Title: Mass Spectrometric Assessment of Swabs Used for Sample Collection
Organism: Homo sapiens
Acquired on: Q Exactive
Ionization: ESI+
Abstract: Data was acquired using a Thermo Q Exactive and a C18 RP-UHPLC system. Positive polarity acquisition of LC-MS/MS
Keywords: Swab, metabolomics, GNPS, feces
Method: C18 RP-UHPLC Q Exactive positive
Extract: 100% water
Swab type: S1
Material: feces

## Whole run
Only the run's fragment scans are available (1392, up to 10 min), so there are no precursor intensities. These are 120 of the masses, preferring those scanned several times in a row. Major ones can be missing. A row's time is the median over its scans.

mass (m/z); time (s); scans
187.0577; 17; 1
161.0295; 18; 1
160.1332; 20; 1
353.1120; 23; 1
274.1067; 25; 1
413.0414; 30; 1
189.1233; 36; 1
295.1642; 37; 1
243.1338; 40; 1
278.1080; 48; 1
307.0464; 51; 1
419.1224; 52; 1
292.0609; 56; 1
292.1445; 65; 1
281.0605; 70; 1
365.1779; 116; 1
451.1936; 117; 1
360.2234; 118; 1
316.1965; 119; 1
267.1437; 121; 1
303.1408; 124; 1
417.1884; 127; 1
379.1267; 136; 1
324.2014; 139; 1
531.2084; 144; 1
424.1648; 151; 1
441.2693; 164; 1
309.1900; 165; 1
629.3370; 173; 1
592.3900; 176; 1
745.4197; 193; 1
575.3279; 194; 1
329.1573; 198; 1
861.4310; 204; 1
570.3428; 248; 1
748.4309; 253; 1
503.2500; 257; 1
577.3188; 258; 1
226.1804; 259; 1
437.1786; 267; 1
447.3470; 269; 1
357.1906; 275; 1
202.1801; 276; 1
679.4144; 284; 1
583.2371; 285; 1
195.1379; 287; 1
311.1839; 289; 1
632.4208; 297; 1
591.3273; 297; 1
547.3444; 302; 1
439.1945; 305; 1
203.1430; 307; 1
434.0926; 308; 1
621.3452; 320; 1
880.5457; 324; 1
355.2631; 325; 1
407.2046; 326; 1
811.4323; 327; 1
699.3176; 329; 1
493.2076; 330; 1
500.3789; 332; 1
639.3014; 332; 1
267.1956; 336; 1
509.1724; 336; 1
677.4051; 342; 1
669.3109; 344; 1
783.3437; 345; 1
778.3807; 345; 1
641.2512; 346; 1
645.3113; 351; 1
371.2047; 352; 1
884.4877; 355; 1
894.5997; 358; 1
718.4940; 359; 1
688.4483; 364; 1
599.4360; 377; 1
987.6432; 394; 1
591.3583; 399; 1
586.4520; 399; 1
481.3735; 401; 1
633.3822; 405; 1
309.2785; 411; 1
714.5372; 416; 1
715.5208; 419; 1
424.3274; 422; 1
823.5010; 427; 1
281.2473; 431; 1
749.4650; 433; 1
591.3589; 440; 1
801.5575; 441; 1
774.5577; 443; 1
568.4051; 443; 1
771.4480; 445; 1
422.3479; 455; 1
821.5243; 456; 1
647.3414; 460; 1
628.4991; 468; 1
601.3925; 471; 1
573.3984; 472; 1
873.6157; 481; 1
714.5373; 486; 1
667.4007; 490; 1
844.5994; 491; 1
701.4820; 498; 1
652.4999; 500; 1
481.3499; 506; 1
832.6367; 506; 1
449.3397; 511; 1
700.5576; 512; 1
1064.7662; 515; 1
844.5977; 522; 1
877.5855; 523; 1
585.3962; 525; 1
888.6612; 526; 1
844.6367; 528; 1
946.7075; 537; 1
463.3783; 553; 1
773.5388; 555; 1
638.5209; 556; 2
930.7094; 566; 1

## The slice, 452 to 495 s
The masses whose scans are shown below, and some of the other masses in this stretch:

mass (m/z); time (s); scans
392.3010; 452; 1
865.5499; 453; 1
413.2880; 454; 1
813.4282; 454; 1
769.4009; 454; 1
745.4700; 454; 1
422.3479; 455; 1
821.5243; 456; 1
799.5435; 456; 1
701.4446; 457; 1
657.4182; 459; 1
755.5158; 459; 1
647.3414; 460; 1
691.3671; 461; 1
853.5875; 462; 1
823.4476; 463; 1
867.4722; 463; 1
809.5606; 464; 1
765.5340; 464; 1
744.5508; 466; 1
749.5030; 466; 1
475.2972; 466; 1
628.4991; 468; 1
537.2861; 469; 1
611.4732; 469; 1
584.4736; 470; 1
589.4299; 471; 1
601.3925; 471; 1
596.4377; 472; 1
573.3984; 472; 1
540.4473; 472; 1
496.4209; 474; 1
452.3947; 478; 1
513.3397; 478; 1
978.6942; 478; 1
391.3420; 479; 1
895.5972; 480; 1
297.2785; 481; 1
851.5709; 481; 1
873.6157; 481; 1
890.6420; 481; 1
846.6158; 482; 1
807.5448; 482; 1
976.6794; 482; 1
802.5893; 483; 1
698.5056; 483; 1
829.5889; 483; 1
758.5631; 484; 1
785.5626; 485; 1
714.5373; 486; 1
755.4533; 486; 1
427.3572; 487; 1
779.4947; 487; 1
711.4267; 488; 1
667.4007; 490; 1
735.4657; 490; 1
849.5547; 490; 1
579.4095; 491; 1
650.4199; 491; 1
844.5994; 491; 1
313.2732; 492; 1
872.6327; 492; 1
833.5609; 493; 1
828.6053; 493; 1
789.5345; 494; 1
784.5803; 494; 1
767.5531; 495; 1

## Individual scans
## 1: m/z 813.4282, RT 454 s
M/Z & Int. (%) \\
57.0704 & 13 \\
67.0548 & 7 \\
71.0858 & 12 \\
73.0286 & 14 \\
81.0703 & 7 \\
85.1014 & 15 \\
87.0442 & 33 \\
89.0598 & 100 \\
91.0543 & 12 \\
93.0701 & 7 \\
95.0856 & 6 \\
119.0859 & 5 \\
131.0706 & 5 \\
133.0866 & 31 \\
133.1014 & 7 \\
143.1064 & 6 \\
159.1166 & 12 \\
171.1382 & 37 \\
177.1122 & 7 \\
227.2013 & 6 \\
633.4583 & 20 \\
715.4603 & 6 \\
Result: Fragments with one fitting formula: 171.1382 C10H19O2+, 159.1166 C12H15+, 143.1064 C8H15O2+, 119.0859 C9H11+, 95.0856 C7H11+, 93.0701 C7H9+, 91.0543 C7H7+, 89.0598 C4H9O2+, 87.0442 C4H7O2+, 85.1014 C6H13+, 81.0703 C6H9+, 73.0286 C3H5O2+, 71.0858 C5H11+, 67.0548 C5H7+, 57.0704 C4H9+.

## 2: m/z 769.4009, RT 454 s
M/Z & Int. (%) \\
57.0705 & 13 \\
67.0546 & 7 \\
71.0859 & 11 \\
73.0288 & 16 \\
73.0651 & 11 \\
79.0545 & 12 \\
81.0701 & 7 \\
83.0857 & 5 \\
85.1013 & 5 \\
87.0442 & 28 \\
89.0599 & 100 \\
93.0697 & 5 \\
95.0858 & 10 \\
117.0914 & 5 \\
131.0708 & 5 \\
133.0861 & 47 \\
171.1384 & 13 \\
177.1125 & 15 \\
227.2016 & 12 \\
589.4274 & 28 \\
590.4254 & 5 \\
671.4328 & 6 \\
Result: Fragments with one fitting formula: 171.1384 C10H19O2+, 95.0858 C7H11+, 89.0599 C4H9O2+, 87.0442 C4H7O2+, 81.0701 C6H9+, 79.0545 C6H7+, 73.0651 C4H9O+, 73.0288 C3H5O2+, 71.0859 C5H11+, 67.0546 C5H7+, 57.0705 C4H9+.

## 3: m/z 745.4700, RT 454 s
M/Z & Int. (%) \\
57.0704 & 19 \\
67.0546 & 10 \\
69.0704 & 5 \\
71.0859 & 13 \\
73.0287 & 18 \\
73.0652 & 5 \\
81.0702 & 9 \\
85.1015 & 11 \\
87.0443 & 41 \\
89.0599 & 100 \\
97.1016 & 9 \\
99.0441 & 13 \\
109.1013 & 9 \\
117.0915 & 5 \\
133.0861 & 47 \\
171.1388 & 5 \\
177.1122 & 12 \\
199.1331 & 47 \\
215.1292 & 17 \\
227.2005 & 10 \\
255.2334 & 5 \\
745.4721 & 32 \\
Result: Likely formula C37H70O13 ([M+Na]+, ion C37H70NaO13+). Another ion of the same compound would help confirm this.
Peak assignments:
57.0704 C4H9+
67.0546 C5H7+
69.0704 C5H9+
71.0859 C5H11+
73.0287 C3H5O2+
73.0652 C4H9O+
81.0702 C6H9+
85.1015 C6H13+
87.0443 C4H7O2+
89.0599 C4H9O2+
97.1016 C7H13+
99.0441 C5H7O2+
109.1013 C8H13+
117.0915 C6H13O2+
171.1388 C10H19O2+
199.1331 C11H19O3+
227.2005 C14H27O2+
745.4721 C37H70NaO13+ precursor

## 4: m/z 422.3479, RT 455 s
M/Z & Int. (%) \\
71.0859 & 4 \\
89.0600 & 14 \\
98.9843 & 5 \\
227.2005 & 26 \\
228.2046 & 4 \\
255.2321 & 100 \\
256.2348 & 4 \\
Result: Composition C22H48NO6+; not identified further. Some main peaks are unassigned, so the spectrum may be mixed.

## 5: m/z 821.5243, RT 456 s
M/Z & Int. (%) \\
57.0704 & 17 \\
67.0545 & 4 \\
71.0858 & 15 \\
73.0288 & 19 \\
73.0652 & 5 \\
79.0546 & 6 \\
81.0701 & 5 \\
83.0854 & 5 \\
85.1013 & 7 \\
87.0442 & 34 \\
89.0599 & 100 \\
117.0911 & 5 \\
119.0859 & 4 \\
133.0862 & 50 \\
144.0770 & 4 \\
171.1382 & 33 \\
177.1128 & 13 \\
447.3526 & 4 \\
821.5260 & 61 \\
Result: Tentatively CCCCCCCC(=O)OCCOCCOCCOCCOCCOCCOCCOCCOCCOCCOCCOCCOC(=O)CCCCCCC or a related isomer (C40H78O15, [M+Na]+). Another ion of the same compound would help confirm this.
Peak assignments:
57.0704 C4H9+
67.0545 C5H7+
71.0858 C5H11+
73.0288 C3H5O2+
73.0652 C4H9O+
79.0546 C6H7+
81.0701 C6H9+
83.0854 C6H11+
85.1013 C6H13+
87.0442 C4H7O2+
89.0599 C4H9O2+
117.0911 C6H13O2+
119.0859 C9H11+
171.1382 C10H19O2+
821.5260 C40H78NaO15+ precursor

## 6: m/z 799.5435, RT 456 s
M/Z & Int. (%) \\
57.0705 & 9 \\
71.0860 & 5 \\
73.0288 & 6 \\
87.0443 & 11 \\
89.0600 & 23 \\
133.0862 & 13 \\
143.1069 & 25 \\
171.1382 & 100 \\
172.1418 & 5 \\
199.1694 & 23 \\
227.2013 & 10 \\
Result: Elutes with scan 5, and the two masses fit one molecule, C40H78O15, as [M+Na]+ there and [M+H]+ here. That would make the ion C40H79O15+.
Peak assignments:
57.0705 C4H9+
71.0860 C5H11+
73.0288 C3H5O2+
87.0443 C4H7O2+
89.0600 C4H9O2+
143.1069 C8H15O2+
171.1382 C10H19O2+
199.1694 C12H23O2+
227.2013 C14H27O2+

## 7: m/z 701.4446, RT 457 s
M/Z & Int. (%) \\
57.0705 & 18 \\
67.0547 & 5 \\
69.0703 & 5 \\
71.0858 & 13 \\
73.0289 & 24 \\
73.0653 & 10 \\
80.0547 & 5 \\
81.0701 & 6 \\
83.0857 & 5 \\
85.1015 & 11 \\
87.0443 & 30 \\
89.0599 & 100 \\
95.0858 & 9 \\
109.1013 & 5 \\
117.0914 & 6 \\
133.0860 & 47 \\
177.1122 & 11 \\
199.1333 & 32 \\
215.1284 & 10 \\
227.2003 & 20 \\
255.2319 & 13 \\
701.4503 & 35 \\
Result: Likely formula C35H66O12 ([M+Na]+, ion C35H66NaO12+). Another ion of the same compound would help confirm this.
Peak assignments:
57.0705 C4H9+
67.0547 C5H7+
69.0703 C5H9+
71.0858 C5H11+
73.0289 C3H5O2+
73.0653 C4H9O+
81.0701 C6H9+
83.0857 C6H11+
85.1015 C6H13+
87.0443 C4H7O2+
89.0599 C4H9O2+
95.0858 C7H11+
109.1013 C8H13+
117.0914 C6H13O2+
199.1333 C11H19O3+
215.1284 C11H19O4+
227.2003 C14H27O2+
255.2319 C16H31O2+
701.4503 C35H66NaO12+ precursor

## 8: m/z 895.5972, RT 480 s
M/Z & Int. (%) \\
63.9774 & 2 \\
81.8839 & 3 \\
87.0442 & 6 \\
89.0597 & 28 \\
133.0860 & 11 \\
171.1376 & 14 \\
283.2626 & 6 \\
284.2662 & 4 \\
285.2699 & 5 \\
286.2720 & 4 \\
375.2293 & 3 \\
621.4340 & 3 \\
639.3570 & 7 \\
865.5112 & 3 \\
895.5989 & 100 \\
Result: Tentatively CCCCCCCCCCCCCCCC(=O)OCCOCCOCCOCCOCCOCCOCCOCCOCCOCCOCCOCCOCCOCCO or a related isomer (C44H88O16, [M+Na]+). Another ion of the same compound would help confirm this.
Peak assignments:
87.0442 C4H7O2+
89.0597 C4H9O2+
171.1376 C10H19O2+
283.2626 C18H35O2+
639.3570 C28H56NaO14+
895.5989 C44H88NaO16+ precursor

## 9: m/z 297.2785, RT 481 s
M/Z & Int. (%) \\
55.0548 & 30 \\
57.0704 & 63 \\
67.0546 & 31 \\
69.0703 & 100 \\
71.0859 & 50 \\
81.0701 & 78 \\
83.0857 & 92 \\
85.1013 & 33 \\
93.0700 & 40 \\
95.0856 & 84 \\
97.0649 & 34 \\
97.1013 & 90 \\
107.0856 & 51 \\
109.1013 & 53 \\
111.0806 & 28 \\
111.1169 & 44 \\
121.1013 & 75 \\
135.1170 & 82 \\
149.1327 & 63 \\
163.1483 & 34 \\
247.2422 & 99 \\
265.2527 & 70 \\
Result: A weak lead: FA 18:1 methyl ester, C19H36O2, [M+H]+.
Peak assignments:
55.0548 C4H7+
57.0704 C4H9+
67.0546 C5H7+
69.0703 C5H9+
71.0859 C5H11+
81.0701 C6H9+
83.0857 C6H11+
85.1013 C6H13+
93.0700 C7H9+
95.0856 C7H11+
97.0649 C6H9O+
97.1013 C7H13+
107.0856 C8H11+
109.1013 C8H13+
111.0806 C7H11O+
111.1169 C8H15+
121.1013 C9H13+
135.1170 C10H15+
149.1327 C11H17+
163.1483 C12H19+
247.2422 C18H31+
265.2527 C18H33O+ (loss of CH4O)

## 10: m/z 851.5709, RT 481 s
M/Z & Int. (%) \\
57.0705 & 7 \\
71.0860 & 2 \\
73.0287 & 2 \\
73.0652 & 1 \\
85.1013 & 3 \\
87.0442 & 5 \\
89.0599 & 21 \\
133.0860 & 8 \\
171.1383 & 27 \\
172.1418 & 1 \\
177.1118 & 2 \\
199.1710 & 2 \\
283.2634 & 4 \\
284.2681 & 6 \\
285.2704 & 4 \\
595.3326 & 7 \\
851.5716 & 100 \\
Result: Tentatively CCCCCCCCCCCCCCCC(=O)OCCOCCOCCOCCOCCOCCOCCOCCOCCOCCOCCOCCOCCO or a related isomer (C42H84O15, [M+Na]+). Another ion of the same compound would help confirm this.
Peak assignments:
57.0705 C4H9+
71.0860 C5H11+
73.0287 C3H5O2+
73.0652 C4H9O+
85.1013 C6H13+
87.0442 C4H7O2+
89.0599 C4H9O2+
171.1383 C10H19O2+
283.2634 C18H35O2+
595.3326 C26H52NaO13+
851.5716 C42H84NaO15+ precursor

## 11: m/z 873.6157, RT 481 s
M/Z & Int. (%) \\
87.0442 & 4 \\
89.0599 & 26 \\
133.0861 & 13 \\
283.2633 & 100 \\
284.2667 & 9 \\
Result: Appears at about the same time as scan 8, and together they fit one molecule, C44H88O16, as [M+Na]+ there and [M+H]+ here. Tentatively CCCCCCCCCCCCCCCC(=O)OCCOCCOCCOCCOCCOCCOCCOCCOCCOCCOCCOCCOCCOCCO or a related isomer (C44H88O16, [M+H]+).
Peak assignments:
87.0442 C4H7O2+
89.0599 C4H9O2+
283.2633 C18H35O2+

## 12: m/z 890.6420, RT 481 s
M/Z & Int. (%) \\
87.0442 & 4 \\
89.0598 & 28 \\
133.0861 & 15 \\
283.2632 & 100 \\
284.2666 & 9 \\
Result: Appears at about the same time as scan 8, and the two masses fit one molecule, C44H88O16, as [M+Na]+ there and [M+NH4]+ here. [M+NH4]+ of C44H88O16; probably CCCCCCCCCCCCCCCC(=O)OCCOCCOCCOCCOCCOCCOCCOCCOCCOCCOCCOCCOCCOCCO or a near isomer.
Peak assignments:
87.0442 C4H7O2+
89.0598 C4H9O2+
283.2632 C18H35O2+

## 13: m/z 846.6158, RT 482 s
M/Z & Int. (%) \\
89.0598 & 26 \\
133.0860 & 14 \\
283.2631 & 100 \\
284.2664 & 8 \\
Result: Elutes with scan 10, and the two masses fit one molecule, C42H84O15, as [M+Na]+ there and [M+NH4]+ here. [M+NH4]+ of C42H84O15; probably CCCCCCCCCCCCCCCC(=O)OCCOCCOCCOCCOCCOCCOCCOCCOCCOCCOCCOCCOCCO or a near isomer. Likely class: Fatty Acyls.
Peak assignments:
89.0598 C4H9O2+
283.2631 C18H35O2+

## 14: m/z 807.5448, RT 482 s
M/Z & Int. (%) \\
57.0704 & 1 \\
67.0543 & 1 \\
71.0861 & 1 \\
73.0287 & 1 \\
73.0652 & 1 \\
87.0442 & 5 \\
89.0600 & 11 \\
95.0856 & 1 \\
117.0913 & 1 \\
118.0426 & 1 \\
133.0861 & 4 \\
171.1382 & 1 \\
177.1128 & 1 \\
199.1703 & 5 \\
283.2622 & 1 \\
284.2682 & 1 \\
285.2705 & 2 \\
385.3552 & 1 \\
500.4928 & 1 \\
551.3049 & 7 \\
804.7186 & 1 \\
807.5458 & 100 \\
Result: Tentatively CCCCCCCCCCCCCCCC(=O)OCCOCCOCCOCCOCCOCCOCCOCCOCCOCCOCCOCCO or a related isomer (C40H80O14, [M+Na]+). Another ion of the same compound would help confirm this.
Peak assignments:
57.0704 C4H9+
67.0543 C5H7+
71.0861 C5H11+
73.0287 C3H5O2+
73.0652 C4H9O+
87.0442 C4H7O2+
89.0600 C4H9O2+
95.0856 C7H11+
117.0913 C6H13O2+
171.1382 C10H19O2+
199.1703 C12H23O2+
551.3049 C24H48NaO12+
807.5458 C40H80NaO14+ precursor

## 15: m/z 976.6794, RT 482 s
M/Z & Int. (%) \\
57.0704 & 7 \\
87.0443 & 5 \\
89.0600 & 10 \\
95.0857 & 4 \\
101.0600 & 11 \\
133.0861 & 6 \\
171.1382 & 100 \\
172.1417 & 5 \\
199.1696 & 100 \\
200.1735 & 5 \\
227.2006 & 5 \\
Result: Fragments with one fitting formula: 171.1382 C10H19O2+, 101.0600 C5H9O2+, 89.0600 C4H9O2+, 57.0704 C4H9+.

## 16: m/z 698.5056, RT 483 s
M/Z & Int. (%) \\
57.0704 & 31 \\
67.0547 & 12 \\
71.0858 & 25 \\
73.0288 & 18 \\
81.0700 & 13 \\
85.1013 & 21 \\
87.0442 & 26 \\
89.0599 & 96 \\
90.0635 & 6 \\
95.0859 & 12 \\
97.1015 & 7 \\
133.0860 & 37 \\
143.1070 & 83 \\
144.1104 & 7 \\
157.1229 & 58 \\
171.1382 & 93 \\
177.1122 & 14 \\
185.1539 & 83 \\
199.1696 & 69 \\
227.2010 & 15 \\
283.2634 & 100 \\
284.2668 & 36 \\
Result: Candidate ion formulas, none certain: C35H72NO12+ 0.39. Fragments with one fitting formula: 171.1382 C10H19O2+, 157.1229 C9H17O2+, 143.1070 C8H15O2+, 97.1015 C7H13+, 95.0859 C7H11+, 89.0599 C4H9O2+, 87.0442 C4H7O2+, 85.1013 C6H13+, 81.0700 C6H9+, 73.0288 C3H5O2+, 71.0858 C5H11+, 67.0547 C5H7+, 57.0704 C4H9+.

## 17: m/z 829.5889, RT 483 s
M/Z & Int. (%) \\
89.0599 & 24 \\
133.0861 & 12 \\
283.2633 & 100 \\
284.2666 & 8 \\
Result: Appears at about the same time as scan 13, and the two masses fit one molecule, C42H84O15, as [M+NH4]+ there and [M+H]+ here. Tentatively CCCCCCCCCCCCCCCC(=O)OCCOCCOCCOCCOCCOCCOCCOCCOCCOCCOCCOCCOCCO or a related isomer (C42H84O15, [M+H]+).
Peak assignments:
89.0599 C4H9O2+
283.2633 C18H35O2+

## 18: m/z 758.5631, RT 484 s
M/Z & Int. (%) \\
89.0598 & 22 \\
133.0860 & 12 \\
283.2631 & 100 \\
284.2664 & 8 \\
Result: [M+NH4]+ of C38H76O13; probably CCCCCCCCCCCCCCCC(=O)OCCOCCOCCOCCOCCOCCOCCOCCOCCOCCOCCO or a near isomer. Likely class: Fatty Acyls.
Peak assignments:
89.0598 C4H9O2+
283.2631 C18H35O2+

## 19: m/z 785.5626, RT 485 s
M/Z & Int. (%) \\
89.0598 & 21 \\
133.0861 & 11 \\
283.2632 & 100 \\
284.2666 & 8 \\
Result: Appears at about the same time as scan 14, and together they fit one molecule, C40H80O14, as [M+Na]+ there and [M+H]+ here. [M+H]+ of C40H80O14; probably CCCCCCCCCCCCCCCC(=O)OCCOCCOCCOCCOCCOCCOCCOCCOCCOCCOCCOCCO or a near isomer.
Peak assignments:
89.0598 C4H9O2+
283.2632 C18H35O2+

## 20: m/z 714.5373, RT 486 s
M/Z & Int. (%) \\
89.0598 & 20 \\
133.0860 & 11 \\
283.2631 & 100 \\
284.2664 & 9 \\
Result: [M+NH4]+ of C36H72O12; probably CCCCCCCCCCCCCCCC(=O)OCCOCCOCCOCCOCCOCCOCCOCCOCCOCCO or a near isomer. Likely class: Fatty Acyls.
Peak assignments:
89.0598 C4H9O2+
283.2631 C18H35O2+

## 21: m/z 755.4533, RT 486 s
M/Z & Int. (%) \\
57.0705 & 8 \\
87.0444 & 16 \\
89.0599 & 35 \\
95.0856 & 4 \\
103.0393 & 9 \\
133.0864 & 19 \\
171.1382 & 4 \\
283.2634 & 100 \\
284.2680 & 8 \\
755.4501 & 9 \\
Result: Candidate ion formulas, none certain: C35H67N2O15+ 0.15. Fragments with one fitting formula: 103.0393 C4H7O3+, 89.0599 C4H9O2+, 87.0444 C4H7O2+, 57.0705 C4H9+.

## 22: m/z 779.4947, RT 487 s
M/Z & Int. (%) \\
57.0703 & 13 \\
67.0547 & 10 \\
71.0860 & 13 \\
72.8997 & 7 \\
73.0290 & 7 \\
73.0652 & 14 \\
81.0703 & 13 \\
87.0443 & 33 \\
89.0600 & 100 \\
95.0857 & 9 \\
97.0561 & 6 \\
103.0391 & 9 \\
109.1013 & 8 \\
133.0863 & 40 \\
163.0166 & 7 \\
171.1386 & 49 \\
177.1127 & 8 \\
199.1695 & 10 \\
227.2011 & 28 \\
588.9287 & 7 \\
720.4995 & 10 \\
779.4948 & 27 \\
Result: Elutes with scan 18, and the two masses fit one molecule, C38H76O13, as [M+NH4]+ there and [M+K]+ here. From this scan alone: Fragments with one fitting formula: 171.1386 C10H19O2+, 109.1013 C8H13+, 103.0391 C4H7O3+, 95.0857 C7H11+, 89.0600 C4H9O2+, 87.0443 C4H7O2+, 81.0703 C6H9+, 73.0652 C4H9O+, 73.0290 C3H5O2+, 71.0860 C5H11+, 67.0547 C5H7+, 57.0703 C4H9+.

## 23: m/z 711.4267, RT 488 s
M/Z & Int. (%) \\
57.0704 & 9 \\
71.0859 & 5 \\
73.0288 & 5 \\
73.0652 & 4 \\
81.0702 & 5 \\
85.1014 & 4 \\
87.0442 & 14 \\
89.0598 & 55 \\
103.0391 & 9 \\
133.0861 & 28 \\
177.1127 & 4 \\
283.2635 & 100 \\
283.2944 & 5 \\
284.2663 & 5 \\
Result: Fragments with one fitting formula: 103.0391 C4H7O3+, 89.0598 C4H9O2+, 87.0442 C4H7O2+, 73.0288 C3H5O2+, 57.0704 C4H9+.

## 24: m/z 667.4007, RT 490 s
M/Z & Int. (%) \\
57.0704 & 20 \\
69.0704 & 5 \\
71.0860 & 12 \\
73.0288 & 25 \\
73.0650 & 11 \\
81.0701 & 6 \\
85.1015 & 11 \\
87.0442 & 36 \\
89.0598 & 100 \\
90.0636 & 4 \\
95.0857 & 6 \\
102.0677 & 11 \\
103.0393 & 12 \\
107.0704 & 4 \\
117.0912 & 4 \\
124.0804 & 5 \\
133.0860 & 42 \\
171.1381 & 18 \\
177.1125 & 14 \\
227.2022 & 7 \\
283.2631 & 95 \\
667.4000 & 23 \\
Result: Candidate ion formulas, none certain: C31H59N2O13+ 0.25. Fragments with one fitting formula: 171.1381 C10H19O2+, 103.0393 C4H7O3+, 95.0857 C7H11+, 89.0598 C4H9O2+, 87.0442 C4H7O2+, 85.1015 C6H13+, 81.0701 C6H9+, 73.0650 C4H9O+, 73.0288 C3H5O2+, 71.0860 C5H11+, 69.0704 C5H9+, 57.0704 C4H9+.

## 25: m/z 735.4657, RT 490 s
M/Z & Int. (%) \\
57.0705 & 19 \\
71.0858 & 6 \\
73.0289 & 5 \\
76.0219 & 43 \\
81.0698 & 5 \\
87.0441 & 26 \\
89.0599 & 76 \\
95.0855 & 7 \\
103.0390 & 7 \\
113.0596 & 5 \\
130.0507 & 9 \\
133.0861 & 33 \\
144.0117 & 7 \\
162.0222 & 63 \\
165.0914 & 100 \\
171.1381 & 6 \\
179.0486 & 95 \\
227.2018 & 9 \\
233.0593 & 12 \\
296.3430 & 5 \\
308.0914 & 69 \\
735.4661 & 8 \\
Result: Appears at about the same time as scan 20, and the two masses fit one molecule, C36H72O12, as [M+NH4]+ there and [M+K]+ here. Going by this scan only: Fragments with one fitting formula: 171.1381 C10H19O2+, 165.0914 C10H13O2+, 113.0596 C6H9O2+, 103.0390 C4H7O3+, 95.0855 C7H11+, 89.0599 C4H9O2+, 87.0441 C4H7O2+, 81.0698 C6H9+, 73.0289 C3H5O2+, 71.0858 C5H11+, 57.0705 C4H9+.

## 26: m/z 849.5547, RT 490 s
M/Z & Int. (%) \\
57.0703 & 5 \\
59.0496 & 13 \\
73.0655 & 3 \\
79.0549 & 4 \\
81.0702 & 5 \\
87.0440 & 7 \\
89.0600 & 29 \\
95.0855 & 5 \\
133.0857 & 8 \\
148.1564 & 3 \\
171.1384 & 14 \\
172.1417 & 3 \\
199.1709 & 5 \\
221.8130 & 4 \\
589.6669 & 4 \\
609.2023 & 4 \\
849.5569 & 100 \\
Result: Tentatively CCCCCCCCCC(=O)OCCOCCOCCOCCOCCOCCOCCOCCOCCOCCOCCOCCOC(=O)CCCCCCC or a related isomer (C42H82O15, [M+Na]+). Another ion of the same compound would help confirm this.
Peak assignments:
57.0703 C4H9+
59.0496 C3H7O+
73.0655 C4H9O+
79.0549 C6H7+
81.0702 C6H9+
87.0440 C4H7O2+
89.0600 C4H9O2+
95.0855 C7H11+
171.1384 C10H19O2+
849.5569 C42H82NaO15+ precursor

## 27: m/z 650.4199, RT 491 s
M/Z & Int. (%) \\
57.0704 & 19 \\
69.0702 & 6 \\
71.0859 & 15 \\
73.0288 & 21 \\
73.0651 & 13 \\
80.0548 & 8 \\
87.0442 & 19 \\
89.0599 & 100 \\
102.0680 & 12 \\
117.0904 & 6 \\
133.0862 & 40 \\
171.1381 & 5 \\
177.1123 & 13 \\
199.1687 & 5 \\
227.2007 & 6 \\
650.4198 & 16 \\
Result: Fragments with one fitting formula: 171.1381 C10H19O2+, 89.0599 C4H9O2+, 87.0442 C4H7O2+, 73.0651 C4H9O+, 73.0288 C3H5O2+, 71.0859 C5H11+, 69.0702 C5H9+, 57.0704 C4H9+.

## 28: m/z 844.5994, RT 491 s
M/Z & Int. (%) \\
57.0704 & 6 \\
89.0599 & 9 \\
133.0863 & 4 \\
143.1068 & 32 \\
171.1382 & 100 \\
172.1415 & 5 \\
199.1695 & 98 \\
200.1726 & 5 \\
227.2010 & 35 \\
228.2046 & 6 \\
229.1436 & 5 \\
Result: Elutes with scan 26, and together they fit one molecule, C42H82O15, as [M+Na]+ there and [M+NH4]+ here. Tentatively CCCCCCCCCC(=O)OCCOCCOCCOCCOCCOCCOCCOCCOCCOCCOCCOCCOC(=O)CCCCCCC or a related isomer (C42H82O15, [M+NH4]+).
Chance of each structure for C42H82O15 [M+NH4]+:
CCCCCCCCCC(=O)OCCOCCOCCOCCOCCOCCOCCOCCOCCOCCOCCOCCOC(=O)CCCCCCC (31%)
CCCCCCCCCC(=O)OCCOCCOCCOCCOCCOCCOCCOCCOCCOCCOCCOCCOC(=O)C(CC)CCCC (15%)
CCCCCCCCCCCC(=O)OCCOCCOCCOCCOCCOCCOCCOCCOCCOCCOCCOCCOC(=O)CCCCC (6%)
none of these (48%)
Peak assignments:
57.0704 C4H9+
89.0599 C4H9O2+
143.1068 C8H15O2+
171.1382 C10H19O2+
199.1695 C12H23O2+
227.2010 C14H27O2+
229.1436 C12H21O4+

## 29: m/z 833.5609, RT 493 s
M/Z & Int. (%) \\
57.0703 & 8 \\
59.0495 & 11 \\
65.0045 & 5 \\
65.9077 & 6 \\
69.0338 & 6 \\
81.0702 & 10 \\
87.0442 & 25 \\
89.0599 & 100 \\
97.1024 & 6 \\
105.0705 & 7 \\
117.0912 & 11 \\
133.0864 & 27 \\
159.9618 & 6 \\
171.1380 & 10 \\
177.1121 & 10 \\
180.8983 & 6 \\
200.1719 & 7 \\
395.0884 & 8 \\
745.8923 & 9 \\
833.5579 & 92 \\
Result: Tentatively CCCCCCCCC=CCCCCCCCC(=O)OCCOCCOCCOCCOCCOCCOCCOCCOCCOCCOCCOCCO or a related isomer (C42H82O14, [M+Na]+). Another ion of the same compound would help confirm this.
Peak assignments:
57.0703 C4H9+
59.0495 C3H7O+
69.0338 C4H5O+
81.0702 C6H9+
87.0442 C4H7O2+
89.0599 C4H9O2+
105.0705 C8H9+
117.0912 C6H13O2+
171.1380 C10H19O2+
833.5579 C42H82NaO14+ precursor

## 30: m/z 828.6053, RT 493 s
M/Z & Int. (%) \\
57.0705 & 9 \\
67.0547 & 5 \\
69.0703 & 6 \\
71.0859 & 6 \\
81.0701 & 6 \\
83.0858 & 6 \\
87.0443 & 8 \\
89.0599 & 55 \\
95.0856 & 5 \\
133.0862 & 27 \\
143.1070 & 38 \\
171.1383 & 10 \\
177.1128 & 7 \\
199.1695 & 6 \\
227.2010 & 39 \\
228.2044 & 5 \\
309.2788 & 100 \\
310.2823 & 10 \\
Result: Elutes with scan 29, and the two masses fit one molecule, C42H82O14, as [M+Na]+ there and [M+NH4]+ here. Tentatively CCCCCCCCC=CCCCCCCCC(=O)OCCOCCOCCOCCOCCOCCOCCOCCOCCOCCOCCOCCO or a related isomer (C42H82O14, [M+NH4]+). A better scan would help confirm this.
Peak assignments:
57.0705 C4H9+
67.0547 C5H7+
69.0703 C5H9+
71.0859 C5H11+
81.0701 C6H9+
83.0858 C6H11+
87.0443 C4H7O2+
89.0599 C4H9O2+
95.0856 C7H11+
143.1070 C8H15O2+
171.1383 C10H19O2+
199.1695 C12H23O2+
227.2010 C14H27O2+
309.2788 C20H37O2+

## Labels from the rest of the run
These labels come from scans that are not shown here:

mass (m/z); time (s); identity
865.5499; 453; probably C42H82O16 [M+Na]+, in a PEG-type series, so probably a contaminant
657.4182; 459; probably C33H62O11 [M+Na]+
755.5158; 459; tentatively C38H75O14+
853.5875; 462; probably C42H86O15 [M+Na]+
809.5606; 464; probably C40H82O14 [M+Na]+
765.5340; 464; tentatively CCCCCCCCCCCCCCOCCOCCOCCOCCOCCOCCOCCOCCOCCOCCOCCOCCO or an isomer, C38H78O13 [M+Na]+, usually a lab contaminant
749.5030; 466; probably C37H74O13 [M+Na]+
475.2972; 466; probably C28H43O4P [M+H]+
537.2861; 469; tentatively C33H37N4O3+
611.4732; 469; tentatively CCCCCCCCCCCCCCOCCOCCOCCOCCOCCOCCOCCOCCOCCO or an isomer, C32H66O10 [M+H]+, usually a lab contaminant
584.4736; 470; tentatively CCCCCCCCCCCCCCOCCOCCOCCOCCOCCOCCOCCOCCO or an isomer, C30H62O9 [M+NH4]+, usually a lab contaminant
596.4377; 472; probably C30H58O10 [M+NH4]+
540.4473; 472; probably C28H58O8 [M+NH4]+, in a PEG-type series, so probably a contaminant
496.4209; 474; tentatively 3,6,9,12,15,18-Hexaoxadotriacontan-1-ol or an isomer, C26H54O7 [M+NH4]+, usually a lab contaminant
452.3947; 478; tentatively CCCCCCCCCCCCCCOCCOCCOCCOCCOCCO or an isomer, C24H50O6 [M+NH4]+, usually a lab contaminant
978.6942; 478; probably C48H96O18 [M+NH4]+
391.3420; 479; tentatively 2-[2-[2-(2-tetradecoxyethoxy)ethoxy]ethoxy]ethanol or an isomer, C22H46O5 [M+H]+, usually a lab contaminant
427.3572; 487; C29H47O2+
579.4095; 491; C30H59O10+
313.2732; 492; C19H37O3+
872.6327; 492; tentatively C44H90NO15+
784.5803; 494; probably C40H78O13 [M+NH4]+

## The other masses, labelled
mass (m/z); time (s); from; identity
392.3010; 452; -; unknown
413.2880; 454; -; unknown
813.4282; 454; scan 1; unknown
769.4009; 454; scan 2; unknown
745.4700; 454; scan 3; probably C37H70O13 [M+Na]+
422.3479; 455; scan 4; probably C22H48NO6+ (the spectrum may be mixed)
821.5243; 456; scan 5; tentatively CCCCCCCC(=O)OCCOCCOCCOCCOCCOCCOCCOCCOCCOCCOCCOCCOC(=O)CCCCCCC or an isomer, C40H78O15 [M+Na]+, usually a lab contaminant
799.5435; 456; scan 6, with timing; probably [M+H]+ of the molecule that gives 821.5243 (C40H78O15), usually a lab contaminant
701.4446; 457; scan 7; probably C35H66O12 [M+Na]+
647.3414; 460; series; likely a PEG-type polymer or detergent, in a series 44.026 Da apart in neutral mass
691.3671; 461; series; likely a PEG-type polymer or detergent, in a series 44.026 Da apart in neutral mass
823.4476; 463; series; likely a PEG-type polymer or detergent, in a series 44.026 Da apart in neutral mass
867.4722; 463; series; likely a PEG-type polymer or detergent, in a series 44.026 Da apart in neutral mass
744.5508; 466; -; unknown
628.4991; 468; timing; probably [M+NH4]+ of the molecule that gives 611.4732 (tentatively CCCCCCCCCCCCCCOCCOCCOCCOCCOCCOCCOCCOCCOCCO or an isomer), usually a lab contaminant
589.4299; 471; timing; probably [M+Na]+ of the molecule that gives 584.4736 (tentatively CCCCCCCCCCCCCCOCCOCCOCCOCCOCCOCCOCCOCCO or an isomer), usually a lab contaminant
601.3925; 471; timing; probably [M+Na]+ of the molecule that gives 596.4377 (C30H58O10)
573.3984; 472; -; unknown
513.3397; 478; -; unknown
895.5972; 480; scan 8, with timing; probably [M+Na]+ of the molecule that gives 890.6420 (C44H88O16), usually a lab contaminant
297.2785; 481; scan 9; tentatively FA 18:1 methyl ester, C19H36O2 [M+H]+
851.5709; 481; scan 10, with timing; probably [M+Na]+ of the molecule that gives 846.6158 (C42H84O15), usually a lab contaminant
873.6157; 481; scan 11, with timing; probably [M+H]+ of the molecule that gives 890.6420 (C44H88O16), usually a lab contaminant
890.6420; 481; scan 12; likely CCCCCCCCCCCCCCCC(=O)OCCOCCOCCOCCOCCOCCOCCOCCOCCOCCOCCOCCOCCOCCO or an isomer, C44H88O16 [M+NH4]+, usually a lab contaminant
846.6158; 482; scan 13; likely CCCCCCCCCCCCCCCC(=O)OCCOCCOCCOCCOCCOCCOCCOCCOCCOCCOCCOCCOCCO or an isomer, C42H84O15 [M+NH4]+, usually a lab contaminant
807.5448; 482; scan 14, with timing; probably [M+Na]+ of the molecule that gives 785.5626 (C40H80O14), usually a lab contaminant
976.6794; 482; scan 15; unknown
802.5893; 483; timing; probably [M+NH4]+ of the molecule that gives 785.5626 (C40H80O14), usually a lab contaminant
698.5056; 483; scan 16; unknown
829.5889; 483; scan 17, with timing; probably [M+H]+ of the molecule that gives 846.6158 (C42H84O15), usually a lab contaminant
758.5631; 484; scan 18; likely CCCCCCCCCCCCCCCC(=O)OCCOCCOCCOCCOCCOCCOCCOCCOCCOCCOCCO or an isomer, C38H76O13 [M+NH4]+, usually a lab contaminant
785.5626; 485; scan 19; likely CCCCCCCCCCCCCCCC(=O)OCCOCCOCCOCCOCCOCCOCCOCCOCCOCCOCCOCCO or an isomer, C40H80O14 [M+H]+, usually a lab contaminant
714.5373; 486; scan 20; likely CCCCCCCCCCCCCCCC(=O)OCCOCCOCCOCCOCCOCCOCCOCCOCCOCCO or an isomer, C36H72O12 [M+NH4]+, usually a lab contaminant
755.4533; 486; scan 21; unknown
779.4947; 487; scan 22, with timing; probably [M+K]+ of the molecule that gives 758.5631 (C38H76O13), usually a lab contaminant
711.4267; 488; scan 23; unknown
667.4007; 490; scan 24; unknown
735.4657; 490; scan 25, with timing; probably [M+K]+ of the molecule that gives 714.5373 (C36H72O12), usually a lab contaminant
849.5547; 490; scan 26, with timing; probably [M+Na]+ of the molecule that gives 844.5994 (C42H82O15), usually a lab contaminant
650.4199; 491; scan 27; unknown
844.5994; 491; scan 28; tentatively CCCCCCCCCC(=O)OCCOCCOCCOCCOCCOCCOCCOCCOCCOCCOCCOCCOC(=O)CCCCCCC or an isomer, C42H82O15 [M+NH4]+, usually a lab contaminant
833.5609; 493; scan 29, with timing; probably [M+Na]+ of the molecule that gives 828.6053 (C42H82O14), usually a lab contaminant
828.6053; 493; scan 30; tentatively CCCCCCCCC=CCCCCCCCC(=O)OCCOCCOCCOCCOCCOCCOCCOCCOCCOCCOCCOCCO or an isomer, C42H82O14 [M+NH4]+, usually a lab contaminant
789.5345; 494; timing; probably [M+Na]+ of the molecule that gives 784.5803 (C40H78O13)
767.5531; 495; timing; probably [M+H]+ of the molecule that gives 784.5803 (C40H78O13)

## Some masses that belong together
- At 456 s, 2 masses probably come from one molecule, tentatively CCCCCCCC(=O)OCCOCCOCCOCCOCCOCCOCCOCCOCCOCCOCCOCCOC(=O)CCCCCCC or an isomer (C40H78O15), usually a lab contaminant: 821.5243 [M+Na]+ and 799.5435 [M+H]+.
- At 469 s, 2 masses probably come from one molecule, tentatively CCCCCCCCCCCCCCOCCOCCOCCOCCOCCOCCOCCOCCOCCO or an isomer (C32H66O10), usually a lab contaminant: 611.4732 [M+H]+ and 628.4991 [M+NH4]+.
- At 470 s, 2 masses probably come from one molecule, tentatively CCCCCCCCCCCCCCOCCOCCOCCOCCOCCOCCOCCOCCO or an isomer (C30H62O9), usually a lab contaminant: 584.4736 [M+NH4]+ and 589.4299 [M+Na]+.
- At 472 s, 2 masses probably come from one molecule, C30H58O10: 596.4377 [M+NH4]+ and 601.3925 [M+Na]+.
- At 481 s, 3 masses probably come from one molecule, likely CCCCCCCCCCCCCCCC(=O)OCCOCCOCCOCCOCCOCCOCCOCCOCCOCCOCCOCCOCCOCCO or an isomer (C44H88O16), usually a lab contaminant: 890.6420 [M+NH4]+, 873.6157 [M+H]+ and 895.5972 [M+Na]+.
- At 482 s, 3 masses probably come from one molecule, likely CCCCCCCCCCCCCCCC(=O)OCCOCCOCCOCCOCCOCCOCCOCCOCCOCCOCCOCCOCCO or an isomer (C42H84O15), usually a lab contaminant: 846.6158 [M+NH4]+, 829.5889 [M+H]+ and 851.5709 [M+Na]+.
- At 484 s, 2 masses probably come from one molecule, likely CCCCCCCCCCCCCCCC(=O)OCCOCCOCCOCCOCCOCCOCCOCCOCCOCCOCCO or an isomer (C38H76O13), usually a lab contaminant: 758.5631 [M+NH4]+ and 779.4947 [M+K]+.
- At 485 s, 3 masses probably come from one molecule, likely CCCCCCCCCCCCCCCC(=O)OCCOCCOCCOCCOCCOCCOCCOCCOCCOCCOCCOCCO or an isomer (C40H80O14), usually a lab contaminant: 785.5626 [M+H]+, 807.5448 [M+Na]+ and 802.5893 [M+NH4]+.
- At 486 s, 2 masses probably come from one molecule, likely CCCCCCCCCCCCCCCC(=O)OCCOCCOCCOCCOCCOCCOCCOCCOCCOCCO or an isomer (C36H72O12), usually a lab contaminant: 714.5373 [M+NH4]+ and 735.4657 [M+K]+.
- At 491 s, 2 masses probably come from one molecule, tentatively CCCCCCCCCC(=O)OCCOCCOCCOCCOCCOCCOCCOCCOCCOCCOCCOCCOC(=O)CCCCCCC or an isomer (C42H82O15), usually a lab contaminant: 844.5994 [M+NH4]+ and 849.5547 [M+Na]+.
- At 493 s, 2 masses probably come from one molecule, tentatively CCCCCCCCC=CCCCCCCCC(=O)OCCOCCOCCOCCOCCOCCOCCOCCOCCOCCOCCOCCO or an isomer (C42H82O14), usually a lab contaminant: 828.6053 [M+NH4]+ and 833.5609 [M+Na]+.
- At 494 s, 3 masses probably come from one molecule, C40H78O13: 784.5803 [M+NH4]+, 767.5531 [M+H]+ and 789.5345 [M+Na]+.